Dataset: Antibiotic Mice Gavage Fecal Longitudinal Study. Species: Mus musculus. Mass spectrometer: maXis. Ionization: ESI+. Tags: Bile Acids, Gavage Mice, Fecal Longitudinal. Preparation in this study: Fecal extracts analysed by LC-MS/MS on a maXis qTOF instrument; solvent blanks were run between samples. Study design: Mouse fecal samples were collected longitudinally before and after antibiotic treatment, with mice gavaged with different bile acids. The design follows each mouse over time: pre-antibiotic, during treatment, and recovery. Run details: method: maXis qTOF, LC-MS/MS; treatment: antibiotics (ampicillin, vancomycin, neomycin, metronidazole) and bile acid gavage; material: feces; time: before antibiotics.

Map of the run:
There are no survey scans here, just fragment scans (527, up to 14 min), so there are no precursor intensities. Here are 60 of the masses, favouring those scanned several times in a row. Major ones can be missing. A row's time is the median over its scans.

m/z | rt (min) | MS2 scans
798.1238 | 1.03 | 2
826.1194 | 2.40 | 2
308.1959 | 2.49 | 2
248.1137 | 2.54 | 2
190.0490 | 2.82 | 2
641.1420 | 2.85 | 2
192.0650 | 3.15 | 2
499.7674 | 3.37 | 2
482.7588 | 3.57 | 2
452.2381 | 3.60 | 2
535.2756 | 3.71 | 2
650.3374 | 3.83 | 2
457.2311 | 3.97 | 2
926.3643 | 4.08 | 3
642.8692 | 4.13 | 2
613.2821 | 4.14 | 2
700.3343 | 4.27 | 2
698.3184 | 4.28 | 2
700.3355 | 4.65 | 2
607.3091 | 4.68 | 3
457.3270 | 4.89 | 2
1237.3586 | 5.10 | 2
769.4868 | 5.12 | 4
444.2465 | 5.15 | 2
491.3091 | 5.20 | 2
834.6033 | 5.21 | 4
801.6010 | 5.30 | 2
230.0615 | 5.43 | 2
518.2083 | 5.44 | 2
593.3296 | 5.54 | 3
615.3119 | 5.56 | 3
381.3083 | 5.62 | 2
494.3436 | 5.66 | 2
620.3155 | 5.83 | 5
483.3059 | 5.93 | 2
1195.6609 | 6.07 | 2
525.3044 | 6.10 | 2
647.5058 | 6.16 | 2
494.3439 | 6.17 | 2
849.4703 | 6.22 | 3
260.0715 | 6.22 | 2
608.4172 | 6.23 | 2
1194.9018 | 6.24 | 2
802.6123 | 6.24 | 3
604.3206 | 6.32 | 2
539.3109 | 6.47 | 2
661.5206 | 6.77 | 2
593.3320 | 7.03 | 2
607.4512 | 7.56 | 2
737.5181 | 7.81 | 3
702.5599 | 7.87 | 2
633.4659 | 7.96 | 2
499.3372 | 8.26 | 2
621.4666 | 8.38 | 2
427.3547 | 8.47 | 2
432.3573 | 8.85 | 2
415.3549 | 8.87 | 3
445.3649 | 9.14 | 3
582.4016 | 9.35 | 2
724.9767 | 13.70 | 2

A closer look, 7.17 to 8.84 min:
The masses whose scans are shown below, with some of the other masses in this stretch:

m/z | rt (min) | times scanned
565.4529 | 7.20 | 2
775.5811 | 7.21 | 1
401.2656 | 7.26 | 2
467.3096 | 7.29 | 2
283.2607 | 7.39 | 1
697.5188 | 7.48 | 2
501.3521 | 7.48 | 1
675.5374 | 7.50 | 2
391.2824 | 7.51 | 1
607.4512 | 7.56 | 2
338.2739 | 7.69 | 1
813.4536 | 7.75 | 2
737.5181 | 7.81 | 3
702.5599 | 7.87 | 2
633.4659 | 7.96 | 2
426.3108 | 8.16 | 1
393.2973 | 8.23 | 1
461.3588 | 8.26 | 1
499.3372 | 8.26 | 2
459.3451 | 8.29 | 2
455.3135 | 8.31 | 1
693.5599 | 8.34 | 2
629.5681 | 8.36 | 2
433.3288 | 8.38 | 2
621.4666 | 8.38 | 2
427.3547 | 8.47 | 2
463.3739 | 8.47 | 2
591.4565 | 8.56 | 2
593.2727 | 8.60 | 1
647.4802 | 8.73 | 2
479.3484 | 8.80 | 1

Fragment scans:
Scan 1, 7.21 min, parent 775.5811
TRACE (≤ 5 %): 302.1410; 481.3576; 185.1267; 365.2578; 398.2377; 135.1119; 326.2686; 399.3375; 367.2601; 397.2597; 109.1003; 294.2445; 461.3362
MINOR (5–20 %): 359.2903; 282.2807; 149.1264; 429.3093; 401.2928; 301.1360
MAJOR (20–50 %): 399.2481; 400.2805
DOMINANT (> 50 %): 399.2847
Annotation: Best ion formula, uncertain: C48H80NaO6+.
Fragment ions:
429.3093 C29H42NaO+
399.2847 C24H40NaO3+
399.2481 C23H36NaO4+
359.2903 C22H40NaO2+

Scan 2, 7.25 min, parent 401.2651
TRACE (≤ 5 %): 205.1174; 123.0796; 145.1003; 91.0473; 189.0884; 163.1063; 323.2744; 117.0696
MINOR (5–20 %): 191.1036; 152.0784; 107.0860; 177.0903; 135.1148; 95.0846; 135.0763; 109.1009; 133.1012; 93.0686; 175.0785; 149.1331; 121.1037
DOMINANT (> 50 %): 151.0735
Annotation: The ion is C25H37O4+. This scan alone may not settle the call. Much of the strong signal is not assigned to this ion.

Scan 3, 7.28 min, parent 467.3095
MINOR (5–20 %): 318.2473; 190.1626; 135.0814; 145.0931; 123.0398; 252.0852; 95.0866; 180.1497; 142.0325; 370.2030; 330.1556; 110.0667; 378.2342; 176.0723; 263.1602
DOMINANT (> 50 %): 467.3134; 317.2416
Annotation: Low-mass fragments fit 135.0814 C9H11O+, 95.0866 C7H11+. No formula scored well. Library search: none.

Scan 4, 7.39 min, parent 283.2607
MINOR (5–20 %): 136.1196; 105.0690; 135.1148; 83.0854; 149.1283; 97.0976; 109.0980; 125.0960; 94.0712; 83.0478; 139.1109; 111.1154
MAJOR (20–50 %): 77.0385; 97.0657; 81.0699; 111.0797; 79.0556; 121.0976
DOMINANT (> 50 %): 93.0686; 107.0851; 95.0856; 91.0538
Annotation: Ion C18H35O2+, likely [M+H]+ of C18H34O2; structure open.
Fragment ions:
139.1109 C9H15O+
125.0960 C8H13O+
111.1154 C8H15+
111.0797 C7H11O+
107.0851 C8H11+
105.0690 C8H9+
97.0657 C6H9O+
95.0856 C7H11+
93.0686 C7H9+
91.0538 C7H7+
83.0854 C6H11+
83.0478 C5H7O+
81.0699 C6H9+
77.0385 C6H5+

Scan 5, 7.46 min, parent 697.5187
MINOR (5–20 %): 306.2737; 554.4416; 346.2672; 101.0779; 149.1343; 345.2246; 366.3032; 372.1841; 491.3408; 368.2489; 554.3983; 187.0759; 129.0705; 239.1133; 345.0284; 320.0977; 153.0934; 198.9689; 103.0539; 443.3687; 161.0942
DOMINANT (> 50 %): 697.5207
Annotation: Best ion formula, uncertain: C37H75N2NaO6P+. This ion alone may not settle the call.
Fragment ions:
697.5207 precursor
554.3983 C29H58NNaO5P+
306.2737 C18H37NNaO+
187.0759 C12H11O2+
161.0942 C9H14NaO+
129.0705 C10H9+
103.0539 C8H7+

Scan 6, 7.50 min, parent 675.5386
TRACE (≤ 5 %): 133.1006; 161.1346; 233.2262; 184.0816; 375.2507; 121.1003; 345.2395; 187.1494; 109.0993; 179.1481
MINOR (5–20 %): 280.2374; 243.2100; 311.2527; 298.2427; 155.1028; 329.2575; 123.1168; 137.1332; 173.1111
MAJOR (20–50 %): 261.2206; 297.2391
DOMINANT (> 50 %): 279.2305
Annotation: A weak lead: PE-Cer 35:1;O2, C37H75N2O6P, [M+H]+. This scan alone may not settle the call.
Fragment ions:
279.2305 C18H31O2+
261.2206 C18H29O+
243.2100 C18H27+
233.2262 C17H29+
187.1494 C14H19+
137.1332 C10H17+
133.1006 C10H13+
123.1168 C9H15+
121.1003 C9H13+

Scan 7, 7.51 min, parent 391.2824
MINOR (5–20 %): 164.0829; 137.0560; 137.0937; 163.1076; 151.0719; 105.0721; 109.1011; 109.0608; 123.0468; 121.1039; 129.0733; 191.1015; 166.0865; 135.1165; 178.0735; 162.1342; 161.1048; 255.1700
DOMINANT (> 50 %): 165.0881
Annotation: Best ion formula, uncertain: C24H39O4+. This scan alone may not settle the call. Much of the strong signal is not assigned to this ion.

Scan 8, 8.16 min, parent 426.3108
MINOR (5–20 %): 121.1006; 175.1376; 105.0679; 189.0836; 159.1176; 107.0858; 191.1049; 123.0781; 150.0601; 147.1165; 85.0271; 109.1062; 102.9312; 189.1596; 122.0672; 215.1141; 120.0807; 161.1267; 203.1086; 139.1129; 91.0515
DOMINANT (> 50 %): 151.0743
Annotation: Low-mass fragments fit 159.1176 C12H15+, 147.1165 C11H15+, 139.1129 C9H15O+, 120.0807 C8H10N+, 107.0858 C8H11+. No formula scored well. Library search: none.

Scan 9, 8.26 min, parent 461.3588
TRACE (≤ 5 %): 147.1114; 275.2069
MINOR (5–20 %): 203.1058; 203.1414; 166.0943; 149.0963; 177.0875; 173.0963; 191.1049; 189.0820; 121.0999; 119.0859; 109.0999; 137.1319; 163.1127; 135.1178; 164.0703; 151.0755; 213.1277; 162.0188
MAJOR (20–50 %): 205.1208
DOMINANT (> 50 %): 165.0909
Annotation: Best ion formula, uncertain: C29H49O4+.
Chance of each structure for C29H48O4 [M+H]+:
13'-carboxy-alpha-tocopherol, Cc1c(C)c2c(c(C)c1O)CCC(C)(CCCC(C)CCCC(C)CCCC(C)C(=O)O)O2, p=0.40
none of these, p=0.60
Fragment ions:
213.1277 C15H17O+
205.1208 C13H17O2+
203.1414 C14H19O+
203.1058 C13H15O2+
191.1049 C12H15O2+
173.0963 C12H13O+
165.0909 C10H13O2+
163.1127 C11H15O+
151.0755 C9H11O2+
149.0963 C10H13O+
137.1319 C10H17+
135.1178 C10H15+
121.0999 C9H13+
119.0859 C9H11+
109.0999 C8H13+

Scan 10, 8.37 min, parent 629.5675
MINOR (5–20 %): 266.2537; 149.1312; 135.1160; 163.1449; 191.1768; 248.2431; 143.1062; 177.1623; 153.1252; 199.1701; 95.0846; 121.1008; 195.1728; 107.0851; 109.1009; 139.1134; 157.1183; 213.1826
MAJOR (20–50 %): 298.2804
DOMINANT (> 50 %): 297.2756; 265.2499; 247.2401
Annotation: The ion is C38H77O6+.
Fragment ions:
265.2499 C18H33O+
247.2401 C18H31+
199.1701 C12H23O2+
195.1728 C13H23O+
177.1623 C13H21+
149.1312 C11H17+
143.1062 C8H15O2+
135.1160 C10H15+
121.1008 C9H13+
109.1009 C8H13+
107.0851 C8H11+
95.0846 C7H11+

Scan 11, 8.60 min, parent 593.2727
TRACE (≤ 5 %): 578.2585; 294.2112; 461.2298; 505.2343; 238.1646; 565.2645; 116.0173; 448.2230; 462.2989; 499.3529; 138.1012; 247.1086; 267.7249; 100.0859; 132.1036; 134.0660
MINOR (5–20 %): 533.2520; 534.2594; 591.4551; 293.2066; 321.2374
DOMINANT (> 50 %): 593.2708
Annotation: Neutral losses: C2H4O2 to 533.2520, C5H8O4 to 461.2298. Low-mass fragments fit 100.0859 C4H10N3+. No formula scored well. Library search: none.

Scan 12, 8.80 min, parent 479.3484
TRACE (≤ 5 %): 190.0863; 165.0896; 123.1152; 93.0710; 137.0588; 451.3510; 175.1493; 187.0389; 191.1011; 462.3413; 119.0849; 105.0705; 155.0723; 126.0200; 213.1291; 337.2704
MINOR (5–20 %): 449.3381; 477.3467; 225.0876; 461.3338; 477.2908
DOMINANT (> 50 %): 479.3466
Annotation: Neutral losses: CH2O to 449.3381. Low-mass fragments fit 105.0705 C8H9+, 93.0710 C7H9+. No formula scored well. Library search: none.

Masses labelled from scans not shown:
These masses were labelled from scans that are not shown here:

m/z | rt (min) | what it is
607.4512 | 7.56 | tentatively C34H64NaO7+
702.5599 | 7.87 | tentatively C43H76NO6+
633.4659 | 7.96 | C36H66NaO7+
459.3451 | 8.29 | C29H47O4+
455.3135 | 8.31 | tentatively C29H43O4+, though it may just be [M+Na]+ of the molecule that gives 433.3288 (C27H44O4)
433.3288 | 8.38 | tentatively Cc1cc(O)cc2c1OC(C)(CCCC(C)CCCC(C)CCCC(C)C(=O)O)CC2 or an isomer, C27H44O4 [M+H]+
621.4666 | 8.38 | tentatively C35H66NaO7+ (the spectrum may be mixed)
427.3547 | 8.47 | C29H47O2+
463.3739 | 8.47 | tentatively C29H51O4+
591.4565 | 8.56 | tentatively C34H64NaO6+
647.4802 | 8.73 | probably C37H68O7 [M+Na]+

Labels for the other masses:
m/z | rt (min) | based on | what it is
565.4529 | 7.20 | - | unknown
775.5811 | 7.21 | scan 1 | tentatively C48H80NaO6+
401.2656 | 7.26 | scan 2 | probably C25H37O4+ (the spectrum may be mixed)
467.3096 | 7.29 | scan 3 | unknown
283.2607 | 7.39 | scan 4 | probably C18H34O2 [M+H]+
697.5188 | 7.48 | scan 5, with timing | probably [M+Na]+ of the molecule that gives 675.5374 (tentatively PE-Cer 35:1;O2)
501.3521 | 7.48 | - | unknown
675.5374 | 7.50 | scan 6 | tentatively PE-Cer 35:1;O2, C37H75N2O6P [M+H]+
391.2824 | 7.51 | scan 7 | tentatively C24H39O4+ (the spectrum may be mixed)
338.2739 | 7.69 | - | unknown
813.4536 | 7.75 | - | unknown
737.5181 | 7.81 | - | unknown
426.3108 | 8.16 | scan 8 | unknown
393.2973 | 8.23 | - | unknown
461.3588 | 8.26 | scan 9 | tentatively C29H49O4+
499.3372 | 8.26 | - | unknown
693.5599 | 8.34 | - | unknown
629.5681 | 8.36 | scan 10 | C38H77O6+
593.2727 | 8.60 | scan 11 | unknown
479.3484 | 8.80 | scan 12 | unknown

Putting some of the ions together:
- At 7.50 min, 2 masses probably come from one molecule, tentatively PE-Cer 35:1;O2 (C37H75N2O6P): 675.5374 [M+H]+ and 697.5188 [M+Na]+.